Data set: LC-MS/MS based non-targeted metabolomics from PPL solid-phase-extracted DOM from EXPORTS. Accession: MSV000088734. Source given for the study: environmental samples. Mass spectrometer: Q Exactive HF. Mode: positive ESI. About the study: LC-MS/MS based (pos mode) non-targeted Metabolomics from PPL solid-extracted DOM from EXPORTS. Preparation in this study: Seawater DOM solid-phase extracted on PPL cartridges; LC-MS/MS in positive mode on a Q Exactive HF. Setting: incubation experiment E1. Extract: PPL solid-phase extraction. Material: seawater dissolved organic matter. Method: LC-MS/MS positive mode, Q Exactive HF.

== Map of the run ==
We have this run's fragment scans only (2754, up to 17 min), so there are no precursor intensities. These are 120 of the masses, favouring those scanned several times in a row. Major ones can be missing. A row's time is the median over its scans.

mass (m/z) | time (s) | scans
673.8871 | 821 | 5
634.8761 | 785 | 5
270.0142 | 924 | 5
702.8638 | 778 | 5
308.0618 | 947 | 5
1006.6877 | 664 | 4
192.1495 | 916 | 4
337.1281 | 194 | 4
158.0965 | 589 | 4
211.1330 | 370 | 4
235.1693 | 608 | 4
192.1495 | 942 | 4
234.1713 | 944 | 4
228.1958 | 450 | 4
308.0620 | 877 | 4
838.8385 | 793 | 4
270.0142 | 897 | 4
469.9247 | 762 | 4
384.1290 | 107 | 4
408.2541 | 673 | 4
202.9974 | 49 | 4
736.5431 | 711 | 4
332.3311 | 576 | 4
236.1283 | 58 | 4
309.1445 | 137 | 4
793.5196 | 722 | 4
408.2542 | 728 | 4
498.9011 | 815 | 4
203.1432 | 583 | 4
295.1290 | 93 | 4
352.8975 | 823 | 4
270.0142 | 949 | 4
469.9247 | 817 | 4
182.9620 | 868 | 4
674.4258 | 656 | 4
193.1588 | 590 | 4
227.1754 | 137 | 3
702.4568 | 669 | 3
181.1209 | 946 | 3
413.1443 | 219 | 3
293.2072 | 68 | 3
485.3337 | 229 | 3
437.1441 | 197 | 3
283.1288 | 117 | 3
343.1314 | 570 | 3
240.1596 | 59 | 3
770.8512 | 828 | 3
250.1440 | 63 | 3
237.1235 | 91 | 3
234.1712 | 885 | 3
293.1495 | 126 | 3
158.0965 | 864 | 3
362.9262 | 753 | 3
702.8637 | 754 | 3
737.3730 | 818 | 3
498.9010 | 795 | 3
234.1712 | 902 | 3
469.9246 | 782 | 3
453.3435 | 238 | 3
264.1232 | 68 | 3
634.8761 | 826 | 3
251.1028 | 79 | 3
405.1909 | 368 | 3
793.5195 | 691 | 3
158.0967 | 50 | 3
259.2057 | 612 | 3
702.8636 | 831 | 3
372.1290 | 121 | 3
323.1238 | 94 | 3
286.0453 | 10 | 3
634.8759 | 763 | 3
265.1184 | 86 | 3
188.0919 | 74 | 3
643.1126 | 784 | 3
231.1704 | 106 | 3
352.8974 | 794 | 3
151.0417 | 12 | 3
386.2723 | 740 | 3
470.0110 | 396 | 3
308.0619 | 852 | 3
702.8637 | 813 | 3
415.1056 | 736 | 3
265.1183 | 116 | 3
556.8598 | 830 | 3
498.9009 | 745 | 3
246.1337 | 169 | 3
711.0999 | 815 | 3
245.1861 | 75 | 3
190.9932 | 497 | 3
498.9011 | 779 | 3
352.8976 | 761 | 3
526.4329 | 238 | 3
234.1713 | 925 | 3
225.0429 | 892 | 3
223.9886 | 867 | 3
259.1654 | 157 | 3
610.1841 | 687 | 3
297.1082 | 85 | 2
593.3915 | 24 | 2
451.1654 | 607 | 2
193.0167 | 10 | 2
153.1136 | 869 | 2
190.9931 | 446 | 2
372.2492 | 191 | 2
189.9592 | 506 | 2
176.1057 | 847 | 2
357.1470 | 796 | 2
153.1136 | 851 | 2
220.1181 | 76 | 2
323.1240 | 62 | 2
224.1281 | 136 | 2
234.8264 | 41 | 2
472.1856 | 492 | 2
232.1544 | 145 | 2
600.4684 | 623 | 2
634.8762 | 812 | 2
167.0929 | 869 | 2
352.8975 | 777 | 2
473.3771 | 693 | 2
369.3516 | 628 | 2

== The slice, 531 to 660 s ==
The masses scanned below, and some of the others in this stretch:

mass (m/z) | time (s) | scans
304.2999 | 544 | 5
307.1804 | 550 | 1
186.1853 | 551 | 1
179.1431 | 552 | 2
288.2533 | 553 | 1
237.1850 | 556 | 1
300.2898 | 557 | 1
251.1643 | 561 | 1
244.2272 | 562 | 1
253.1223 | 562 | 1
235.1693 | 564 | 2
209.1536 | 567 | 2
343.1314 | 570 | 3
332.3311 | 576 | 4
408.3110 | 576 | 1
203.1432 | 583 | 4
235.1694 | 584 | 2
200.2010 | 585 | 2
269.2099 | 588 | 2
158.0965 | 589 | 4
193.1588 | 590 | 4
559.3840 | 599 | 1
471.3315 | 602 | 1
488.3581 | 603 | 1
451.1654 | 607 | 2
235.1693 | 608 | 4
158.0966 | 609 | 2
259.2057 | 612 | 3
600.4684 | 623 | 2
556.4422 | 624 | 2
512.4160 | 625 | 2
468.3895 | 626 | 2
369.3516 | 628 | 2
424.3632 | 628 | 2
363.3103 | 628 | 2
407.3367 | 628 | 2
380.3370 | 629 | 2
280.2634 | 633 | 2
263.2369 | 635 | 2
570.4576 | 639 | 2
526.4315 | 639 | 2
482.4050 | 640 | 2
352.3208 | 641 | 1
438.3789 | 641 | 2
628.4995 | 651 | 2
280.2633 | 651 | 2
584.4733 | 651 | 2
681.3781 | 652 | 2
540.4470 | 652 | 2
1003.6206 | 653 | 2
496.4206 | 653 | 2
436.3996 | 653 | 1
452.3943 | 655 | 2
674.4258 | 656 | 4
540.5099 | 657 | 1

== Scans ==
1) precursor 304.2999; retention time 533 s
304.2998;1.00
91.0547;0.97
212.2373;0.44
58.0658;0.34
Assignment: Benzododecinium, CCCCCCCCCCCC[N+](C)(C)Cc1ccccc1 or a close isomer (C21H38N, [M]+).
Peak assignments:
  m/z 58.0658 C3H8N+
  m/z 91.0547 C7H7+
  m/z 212.2373 C14H30N+ loss of C7H8
  m/z 304.2998 precursor

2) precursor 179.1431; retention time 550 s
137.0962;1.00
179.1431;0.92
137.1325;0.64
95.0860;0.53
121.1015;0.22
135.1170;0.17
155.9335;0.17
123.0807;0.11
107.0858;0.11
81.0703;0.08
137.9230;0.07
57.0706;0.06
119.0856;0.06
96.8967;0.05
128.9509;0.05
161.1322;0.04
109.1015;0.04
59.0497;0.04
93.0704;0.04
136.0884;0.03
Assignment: Ion formula C12H19O+; adduct and structure open.
Peak assignments:
  m/z 57.0706 C4H9+ loss of C8H10O
  m/z 59.0497 C3H7O+ loss of C9H12
  m/z 81.0703 C6H9+ loss of C6H10O
  m/z 95.0860 C7H11+ loss of C5H8O
  m/z 107.0858 C8H11+ loss of C4H8O
  m/z 109.1015 C8H13+ loss of C4H6O
  m/z 119.0856 C9H11+ loss of C3H8O
  m/z 121.1015 C9H13+ loss of C3H6O
  m/z 123.0807 C8H11O+ loss of C4H8
  m/z 135.1170 C10H15+ loss of C2H4O
  m/z 137.0962 C9H13O+ loss of C3H6
  m/z 137.1325 C10H17+ loss of C2H2O
  m/z 161.1322 C12H17+ loss of H2O
  m/z 179.1431 precursor

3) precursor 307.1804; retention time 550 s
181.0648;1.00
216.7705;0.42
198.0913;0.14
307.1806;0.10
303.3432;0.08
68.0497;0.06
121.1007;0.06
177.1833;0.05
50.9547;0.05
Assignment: Ion formula probably C20H23N2O+.
Peak assignments:
  m/z 68.0497 C4H6N+
  m/z 121.1007 C9H13+ loss of C11H10N2O
  m/z 181.0648 C13H9O+ loss of C7H14N2
  m/z 198.0913 C13H12NO+ loss of C7H11N
  m/z 307.1806 precursor

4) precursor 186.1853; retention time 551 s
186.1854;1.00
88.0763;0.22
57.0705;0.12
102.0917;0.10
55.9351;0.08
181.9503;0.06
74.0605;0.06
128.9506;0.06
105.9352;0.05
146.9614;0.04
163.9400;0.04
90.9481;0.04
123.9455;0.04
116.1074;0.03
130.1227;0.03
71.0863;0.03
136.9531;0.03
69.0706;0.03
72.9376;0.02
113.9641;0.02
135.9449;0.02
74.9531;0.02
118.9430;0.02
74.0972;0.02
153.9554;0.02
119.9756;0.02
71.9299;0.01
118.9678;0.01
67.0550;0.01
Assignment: C11H24NO+; most likely C11H23NO as [M+H]+. No structure assigned.
Peak assignments:
  m/z 57.0705 C4H9+ loss of C7H15NO
  m/z 67.0550 C5H7+
  m/z 69.0706 C5H9+ loss of C6H15NO
  m/z 71.0863 C5H11+ loss of C6H13NO
  m/z 74.0605 C3H8NO+ loss of C8H16
  m/z 74.0972 C4H12N+ loss of C7H12O
  m/z 88.0763 C4H10NO+ loss of C7H14
  m/z 102.0917 C5H12NO+ loss of C6H12
  m/z 116.1074 C6H14NO+ loss of C5H10
  m/z 130.1227 C7H16NO+ loss of C4H8
  m/z 186.1854 precursor

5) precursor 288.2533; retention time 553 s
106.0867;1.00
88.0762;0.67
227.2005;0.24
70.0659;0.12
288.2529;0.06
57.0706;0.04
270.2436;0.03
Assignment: [M+H]+, C16H33NO3, CCCCCCCCCCCC(=O)N(CCO)CCO, Lauryl diethanolamide [level 2] The spectrum does not place double bonds or branches.
Peak assignments:
  m/z 57.0706 C4H9+
  m/z 70.0659 C4H8N+
  m/z 88.0762 C4H10NO+
  m/z 106.0867 C4H12NO2+ loss of C12H22O
  m/z 227.2005 C14H27O2+ loss of C2H7NO
  m/z 270.2436 C16H32NO2+ loss of H2O
  m/z 288.2529 precursor

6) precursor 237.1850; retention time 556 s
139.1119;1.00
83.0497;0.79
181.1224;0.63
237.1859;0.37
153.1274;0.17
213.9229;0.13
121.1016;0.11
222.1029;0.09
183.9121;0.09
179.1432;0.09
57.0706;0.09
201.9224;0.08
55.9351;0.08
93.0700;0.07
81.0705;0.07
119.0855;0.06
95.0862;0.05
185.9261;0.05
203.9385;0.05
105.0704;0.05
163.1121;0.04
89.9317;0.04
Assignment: C15H25O2+; most likely C15H24O2 as [M+H]+. No structure assigned.
Peak assignments:
  m/z 57.0706 C4H9+ loss of C11H16O2
  m/z 81.0705 C6H9+ loss of C9H16O2
  m/z 83.0497 C5H7O+ loss of C10H18O
  m/z 93.0700 C7H9+ loss of C8H16O2
  m/z 95.0862 C7H11+ loss of C8H14O2
  m/z 105.0704 C8H9+ loss of C7H16O2
  m/z 119.0855 C9H11+ loss of C6H14O2
  m/z 121.1016 C9H13+ loss of C6H12O2
  m/z 139.1119 C9H15O+ loss of C6H10O
  m/z 153.1274 C10H17O+ loss of C5H8O
  m/z 179.1432 C12H19O+ loss of C3H6O
  m/z 181.1224 C11H17O2+ loss of C4H8
  m/z 237.1859 precursor

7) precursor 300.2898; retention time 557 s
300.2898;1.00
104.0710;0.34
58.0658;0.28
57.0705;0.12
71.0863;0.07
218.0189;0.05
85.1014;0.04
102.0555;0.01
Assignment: Ion formula C18H38NO2+; adduct and structure open.
Structure candidates, most likely first:
  laurcetium, CCCCCCCCCCCC[N+](C)(C)CC(=O)OCC as [M]+ 0.06
  carboxymethyl-dimethyl-tetradecylazanium, CCCCCCCCCCCCCC[N+](C)(C)CC(=O)O as [M+H]+ 0.04
  not listed 0.90
Peak assignments:
  m/z 57.0705 C4H9+
  m/z 58.0658 C3H8N+
  m/z 71.0863 C5H11+
  m/z 85.1014 C6H13+
  m/z 104.0710 C4H10NO2+ loss of C14H28
  m/z 300.2898 precursor

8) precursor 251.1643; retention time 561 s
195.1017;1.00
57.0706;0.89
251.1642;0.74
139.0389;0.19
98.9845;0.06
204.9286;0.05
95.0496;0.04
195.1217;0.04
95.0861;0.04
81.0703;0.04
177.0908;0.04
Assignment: Level 2: 3,5-Di-Tert-Butyl-4-Hydroxybenzoic Acid | C15H22O3 | [M+H]+ | c1(C(=O)O)cc(C(C)(C)C)c(O)c(C(C)(C)C)c1.
Peak assignments:
  m/z 57.0706 C4H9+ from *C(C)(C)C
  m/z 95.0496 C6H7O+ loss of C9H16O2
  m/z 139.0389 C7H7O3+ loss of C8H16
  m/z 177.0908 C11H13O2+ loss of C4H10O
  m/z 195.1017 C11H15O3+ from *c1cc(C(=O)O)cc(C(C)(C)C)c1O
  m/z 251.1642 precursor

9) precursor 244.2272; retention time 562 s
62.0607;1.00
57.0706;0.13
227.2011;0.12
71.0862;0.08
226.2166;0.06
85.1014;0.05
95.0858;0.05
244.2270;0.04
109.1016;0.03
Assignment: N-lauroylethanolamine, CCCCCCCCCCCC(=O)NCCO or a close isomer (C14H29NO2, [M+H]+).
Peak assignments:
  m/z 57.0706 C4H9+ loss of C10H21NO2
  m/z 62.0607 C2H8NO+ loss of C12H22O
  m/z 71.0862 C5H11+ loss of C9H19NO2
  m/z 85.1014 C6H13+ loss of C8H17NO2
  m/z 95.0858 C7H11+
  m/z 226.2166 C14H28NO+ loss of H2O
  m/z 227.2011 C14H27O2+ loss of NH3
  m/z 244.2270 precursor

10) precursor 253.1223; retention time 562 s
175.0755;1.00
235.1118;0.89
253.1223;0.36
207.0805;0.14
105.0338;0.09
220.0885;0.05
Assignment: C17H17O2+; most likely C17H16O2 as [M+H]+. No structure assigned.
Peak assignments:
  m/z 105.0338 C7H5O+ loss of C10H12O
  m/z 175.0755 C11H11O2+ loss of C6H6
  m/z 207.0805 C15H11O+ loss of C2H6O
  m/z 235.1118 C17H15O+ loss of H2O
  m/z 253.1223 precursor

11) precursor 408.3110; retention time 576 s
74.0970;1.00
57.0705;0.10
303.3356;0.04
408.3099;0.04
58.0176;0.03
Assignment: Ion formula C24H42NO4+; adduct and structure open.
Peak assignments:
  m/z 57.0705 C4H9+
  m/z 74.0970 C4H12N+
  m/z 408.3099 precursor

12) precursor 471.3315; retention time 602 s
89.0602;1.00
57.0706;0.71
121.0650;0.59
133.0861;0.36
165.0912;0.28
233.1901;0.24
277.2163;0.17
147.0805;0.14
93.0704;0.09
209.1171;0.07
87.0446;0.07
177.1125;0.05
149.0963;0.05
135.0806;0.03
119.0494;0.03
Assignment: [M+H]+ of C26H46O7, probably CC(C)(C)CC(C)(C)c1ccc(OCCOCCOCCOCCOCCOCCO)cc1. Likely class: Benzene and substituted derivatives.
Structure candidates for C26H46O7 [M+H]+, most likely first:
  CC(C)(C)CC(C)(C)c1ccc(OCCOCCOCCOCCOCCOCCO)cc1 0.77
  not listed 0.23
Peak assignments:
  m/z 57.0706 C4H9+ from *C(C)(C)C
  m/z 87.0446 C4H7O2+
  m/z 93.0704 C7H9+
  m/z 121.0650 C8H9O+
  m/z 147.0805 C10H11O+
  m/z 149.0963 C10H13O+
  m/z 165.0912 C10H13O2+
  m/z 209.1171 C12H17O3+
  m/z 233.1901 C16H25O+ from *CCOc1ccc(C(C)(C)CC(C)(C)C)cc1
  m/z 277.2163 C18H29O2+ from *CCOCCOc1ccc(C(C)(C)CC(C)(C)C)cc1

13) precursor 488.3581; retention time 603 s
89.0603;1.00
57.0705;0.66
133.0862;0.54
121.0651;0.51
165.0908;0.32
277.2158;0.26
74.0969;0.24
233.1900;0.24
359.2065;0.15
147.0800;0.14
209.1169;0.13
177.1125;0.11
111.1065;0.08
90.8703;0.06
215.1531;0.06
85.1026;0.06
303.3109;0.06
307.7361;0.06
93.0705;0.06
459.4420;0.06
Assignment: Appears at about the same time as scan 12, and the two masses fit one molecule, C26H46O7, as [M+H]+ there and [M+NH4]+ here. That would make the ion C26H50NO7+.
Peak assignments:
  m/z 57.0705 C4H9+
  m/z 93.0705 C7H9+
  m/z 121.0651 C8H9O+
  m/z 147.0800 C10H11O+
  m/z 165.0908 C10H13O2+
  m/z 209.1169 C12H17O3+
  m/z 233.1900 C16H25O+
  m/z 359.2065 C18H31O7+ loss of C8H19N

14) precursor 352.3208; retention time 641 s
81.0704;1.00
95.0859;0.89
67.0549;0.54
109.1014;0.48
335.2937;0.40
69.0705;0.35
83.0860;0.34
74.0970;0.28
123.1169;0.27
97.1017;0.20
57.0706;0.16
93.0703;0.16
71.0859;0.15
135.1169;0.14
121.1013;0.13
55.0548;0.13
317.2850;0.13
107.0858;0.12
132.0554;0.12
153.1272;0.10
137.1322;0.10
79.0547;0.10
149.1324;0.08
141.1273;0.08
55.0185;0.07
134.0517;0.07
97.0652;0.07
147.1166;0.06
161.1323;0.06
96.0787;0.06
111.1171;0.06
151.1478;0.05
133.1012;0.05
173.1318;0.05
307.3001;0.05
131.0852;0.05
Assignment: Ion formula C22H42NO2+; adduct and structure open.
Peak assignments:
  m/z 55.0185 C3H3O+
  m/z 55.0548 C4H7+
  m/z 57.0706 C4H9+
  m/z 67.0549 C5H7+
  m/z 69.0705 C5H9+
  m/z 71.0859 C5H11+
  m/z 79.0547 C6H7+
  m/z 81.0704 C6H9+
  m/z 83.0860 C6H11+
  m/z 93.0703 C7H9+
  m/z 95.0859 C7H11+
  m/z 97.0652 C6H9O+
  m/z 97.1017 C7H13+
  m/z 107.0858 C8H11+
  m/z 109.1014 C8H13+
  m/z 111.1171 C8H15+
  m/z 121.1013 C9H13+
  m/z 123.1169 C9H15+
  m/z 131.0852 C10H11+
  m/z 133.1012 C10H13+
  m/z 135.1169 C10H15+
  m/z 137.1322 C10H17+
  m/z 141.1273 C9H17O+
  m/z 147.1166 C11H15+
  m/z 149.1324 C11H17+
  m/z 151.1478 C11H19+
  m/z 153.1272 C10H17O+ loss of C12H25NO
  m/z 161.1323 C12H17+
  m/z 307.3001 C21H39O+ loss of CH3NO
  m/z 317.2850 C22H37O+ loss of H2O + NH3

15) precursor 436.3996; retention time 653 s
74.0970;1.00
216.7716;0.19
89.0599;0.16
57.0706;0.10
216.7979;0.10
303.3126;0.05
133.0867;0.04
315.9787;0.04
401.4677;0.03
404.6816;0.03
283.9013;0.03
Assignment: Ion formula C24H54NO5+; adduct and structure open. A better scan would help confirm this.
Peak assignments:
  m/z 57.0706 C4H9+

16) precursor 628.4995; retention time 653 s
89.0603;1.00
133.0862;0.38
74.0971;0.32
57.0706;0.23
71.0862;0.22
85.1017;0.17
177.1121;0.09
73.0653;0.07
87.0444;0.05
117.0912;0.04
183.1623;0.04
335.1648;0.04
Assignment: Ion formula probably C32H70NO10+. Likely class: Organooxygen compounds.
Peak assignments:
  m/z 57.0706 C4H9+
  m/z 71.0862 C5H11+
  m/z 73.0653 C4H9O+
  m/z 85.1017 C6H13+
  m/z 87.0444 C4H7O2+
  m/z 89.0603 C4H9O2+
  m/z 117.0912 C6H13O2+
  m/z 133.0862 C6H13O3+
  m/z 177.1121 C8H17O4+

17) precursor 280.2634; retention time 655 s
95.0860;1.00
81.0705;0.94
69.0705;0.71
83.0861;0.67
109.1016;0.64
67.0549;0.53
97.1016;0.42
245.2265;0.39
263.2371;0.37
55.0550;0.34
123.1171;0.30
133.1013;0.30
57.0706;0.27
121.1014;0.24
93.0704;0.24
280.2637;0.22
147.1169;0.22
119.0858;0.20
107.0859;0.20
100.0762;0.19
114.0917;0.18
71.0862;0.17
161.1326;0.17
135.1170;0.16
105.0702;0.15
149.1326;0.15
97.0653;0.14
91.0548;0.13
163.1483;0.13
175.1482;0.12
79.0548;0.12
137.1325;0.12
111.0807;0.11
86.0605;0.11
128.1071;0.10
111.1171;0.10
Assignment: Tentatively the lipid FA 18:2 amide (C18H33NO, [M+H]+).
Peak assignments:
  m/z 55.0550 C4H7+
  m/z 57.0706 C4H9+
  m/z 67.0549 C5H7+
  m/z 69.0705 C5H9+
  m/z 71.0862 C5H11+
  m/z 79.0548 C6H7+
  m/z 81.0705 C6H9+ loss of C12H25NO
  m/z 83.0861 C6H11+ loss of C12H23NO
  m/z 86.0605 C4H8NO+ loss of C14H26
  m/z 91.0548 C7H7+
  m/z 93.0704 C7H9+ loss of C11H25NO
  m/z 95.0860 C7H11+ loss of C11H23NO
  m/z 97.0653 C6H9O+ loss of C12H25N
  m/z 97.1016 C7H13+ loss of C11H21NO
  m/z 100.0762 C5H10NO+ loss of C13H24
  m/z 105.0702 C8H9+
  m/z 107.0859 C8H11+ loss of C10H23NO
  m/z 109.1016 C8H13+ loss of C10H21NO
  m/z 111.0807 C7H11O+ loss of C11H23N
  m/z 111.1171 C8H15+ loss of C10H19NO
  m/z 114.0917 C6H12NO+ loss of C12H22
  m/z 119.0858 C9H11+
  m/z 121.1014 C9H13+ loss of C9H21NO
  m/z 123.1171 C9H15+ loss of C9H19NO
  m/z 128.1071 C7H14NO+ loss of C11H20
  m/z 133.1013 C10H13+
  m/z 135.1170 C10H15+ loss of C8H19NO
  m/z 137.1325 C10H17+ loss of C8H17NO
  m/z 147.1169 C11H15+
  m/z 149.1326 C11H17+ loss of C7H17NO
  m/z 163.1483 C12H19+ loss of C6H15NO
  m/z 245.2265 C18H29+ loss of H2O + NH3
  m/z 263.2371 C18H31O+ loss of NH3
  m/z 280.2637 precursor

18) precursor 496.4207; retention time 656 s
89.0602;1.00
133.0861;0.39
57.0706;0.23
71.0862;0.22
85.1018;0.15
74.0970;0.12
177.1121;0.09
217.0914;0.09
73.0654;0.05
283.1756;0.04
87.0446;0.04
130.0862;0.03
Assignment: [M+NH4]+ of C26H54O7; a weak lead is 3,6,9,12,15,18-Hexaoxadotriacontan-1-ol, CCCCCCCCCCCCCCOCCOCCOCCOCCOCCOCCO or something close to it.
Peak assignments:
  m/z 57.0706 C4H9+
  m/z 71.0862 C5H11+
  m/z 73.0654 C4H9O+
  m/z 85.1018 C6H13+
  m/z 283.1756 C12H27O7+

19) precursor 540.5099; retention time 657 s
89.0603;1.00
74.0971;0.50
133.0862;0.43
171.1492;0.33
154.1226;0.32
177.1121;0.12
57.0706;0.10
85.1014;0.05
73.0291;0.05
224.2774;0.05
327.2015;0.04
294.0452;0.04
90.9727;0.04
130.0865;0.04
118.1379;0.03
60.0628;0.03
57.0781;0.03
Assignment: By mass alone: 171.1492 C9H19N2O+, 133.0862 C6H13O3+, 89.0603 C4H9O2+, 85.1014 C6H13+, 74.0971 C4H12N+. No confident formula. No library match.

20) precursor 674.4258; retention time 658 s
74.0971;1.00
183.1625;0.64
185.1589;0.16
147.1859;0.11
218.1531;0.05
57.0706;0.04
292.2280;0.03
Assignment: By mass alone: 74.0971 C4H12N+. Tentative formulas, best first: C38H60NO9+ 0.35. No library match.

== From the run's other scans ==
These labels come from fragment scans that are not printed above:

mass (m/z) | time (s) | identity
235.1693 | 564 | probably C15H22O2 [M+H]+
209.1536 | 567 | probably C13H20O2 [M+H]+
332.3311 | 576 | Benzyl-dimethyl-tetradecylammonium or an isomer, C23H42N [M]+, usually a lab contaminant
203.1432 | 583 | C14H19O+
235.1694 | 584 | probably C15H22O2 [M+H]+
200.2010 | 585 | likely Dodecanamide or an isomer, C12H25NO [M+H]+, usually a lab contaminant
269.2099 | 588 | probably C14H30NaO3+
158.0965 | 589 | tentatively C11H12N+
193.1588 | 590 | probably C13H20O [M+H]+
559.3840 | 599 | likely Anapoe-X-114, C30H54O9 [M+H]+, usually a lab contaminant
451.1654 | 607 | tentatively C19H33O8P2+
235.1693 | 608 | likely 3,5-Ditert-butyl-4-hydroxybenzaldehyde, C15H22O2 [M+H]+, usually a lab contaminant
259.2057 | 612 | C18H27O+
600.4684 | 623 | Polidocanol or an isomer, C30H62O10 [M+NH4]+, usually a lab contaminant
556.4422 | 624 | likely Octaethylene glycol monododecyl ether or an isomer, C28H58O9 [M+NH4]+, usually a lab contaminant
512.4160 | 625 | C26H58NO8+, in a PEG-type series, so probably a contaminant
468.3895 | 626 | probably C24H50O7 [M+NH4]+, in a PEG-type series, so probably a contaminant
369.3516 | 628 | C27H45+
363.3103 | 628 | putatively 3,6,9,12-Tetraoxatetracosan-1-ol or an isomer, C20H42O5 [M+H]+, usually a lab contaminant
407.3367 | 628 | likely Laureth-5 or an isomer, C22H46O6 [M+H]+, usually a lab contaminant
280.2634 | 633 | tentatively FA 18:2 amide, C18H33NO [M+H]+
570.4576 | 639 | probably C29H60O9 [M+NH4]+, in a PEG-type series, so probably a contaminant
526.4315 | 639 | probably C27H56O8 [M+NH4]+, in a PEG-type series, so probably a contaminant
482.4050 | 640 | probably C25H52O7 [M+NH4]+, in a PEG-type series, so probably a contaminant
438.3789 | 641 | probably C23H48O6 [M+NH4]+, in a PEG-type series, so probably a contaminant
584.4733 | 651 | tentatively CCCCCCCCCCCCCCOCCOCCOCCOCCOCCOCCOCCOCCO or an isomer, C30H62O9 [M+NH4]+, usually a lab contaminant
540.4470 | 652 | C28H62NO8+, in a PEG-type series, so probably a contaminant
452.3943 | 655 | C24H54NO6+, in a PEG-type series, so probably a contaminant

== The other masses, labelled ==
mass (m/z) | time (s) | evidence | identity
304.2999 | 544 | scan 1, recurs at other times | Benzododecinium or an isomer, C21H38N [M]+, usually a lab contaminant (perhaps background, or a peak's tail)
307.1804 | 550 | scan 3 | tentatively C20H23N2O+
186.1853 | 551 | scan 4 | probably C11H23NO [M+H]+
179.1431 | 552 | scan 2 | C12H19O+
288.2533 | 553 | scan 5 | putatively Lauryl diethanolamide or an isomer, C16H33NO3 [M+H]+, usually a lab contaminant
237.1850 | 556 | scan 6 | probably C15H24O2 [M+H]+
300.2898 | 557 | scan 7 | C18H38NO2+
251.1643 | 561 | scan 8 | putatively 3,5-Di-Tert-Butyl-4-Hydroxybenzoic Acid, C15H22O3 [M+H]+, usually a lab contaminant
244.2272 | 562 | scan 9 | N-lauroylethanolamine or an isomer, C14H29NO2 [M+H]+
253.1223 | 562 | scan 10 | probably C17H16O2 [M+H]+
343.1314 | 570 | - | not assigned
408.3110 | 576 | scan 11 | C24H42NO4+
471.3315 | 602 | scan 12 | likely CC(C)(C)CC(C)(C)c1ccc(OCCOCCOCCOCCOCCOCCO)cc1, C26H46O7 [M+H]+, usually a lab contaminant
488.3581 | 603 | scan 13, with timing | probably [M+NH4]+ of the molecule that gives 471.3315 (C26H46O7), usually a lab contaminant
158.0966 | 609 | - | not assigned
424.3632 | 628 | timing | probably [M+NH4]+ of the molecule that gives 407.3367 (likely Laureth-5 or an isomer), usually a lab contaminant
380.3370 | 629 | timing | probably [M+NH4]+ of the molecule that gives 363.3103 (putatively 3,6,9,12-Tetraoxatetracosan-1-ol or an isomer), usually a lab contaminant
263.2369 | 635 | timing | probably [M+H-NH3]+ of the molecule that gives 280.2634 (tentatively FA 18:2 amide)
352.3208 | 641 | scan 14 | C22H42NO2+
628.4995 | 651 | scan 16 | tentatively C32H70NO10+, in a PEG-type series, so probably a contaminant
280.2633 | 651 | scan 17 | tentatively FA 18:2 amide, C18H33NO [M+H]+
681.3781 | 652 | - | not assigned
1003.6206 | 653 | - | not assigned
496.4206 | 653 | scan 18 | tentatively 3,6,9,12,15,18-Hexaoxadotriacontan-1-ol or an isomer, C26H54O7 [M+NH4]+, usually a lab contaminant
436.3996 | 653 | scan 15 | probably C24H54NO5+
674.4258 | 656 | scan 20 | not assigned
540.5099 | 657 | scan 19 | not assigned

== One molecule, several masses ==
- At 602 s, 2 masses probably come from one molecule, likely CC(C)(C)CC(C)(C)c1ccc(OCCOCCOCCOCCOCCOCCO)cc1 (C26H46O7), usually a lab contaminant: 471.3315 [M+H]+ and 488.3581 [M+NH4]+.
- At 628 s, 2 masses probably come from one molecule, putatively 3,6,9,12-Tetraoxatetracosan-1-ol or an isomer (C20H42O5), usually a lab contaminant: 363.3103 [M+H]+ and 380.3370 [M+NH4]+.
- At 628 s, 2 masses probably come from one molecule, likely Laureth-5 or an isomer (C22H46O6), usually a lab contaminant: 407.3367 [M+H]+ and 424.3632 [M+NH4]+.
- At 633 s, 2 masses probably come from one molecule, tentatively FA 18:2 amide (C18H33NO): 280.2634 [M+H]+ and 263.2369 [M+H-NH3]+.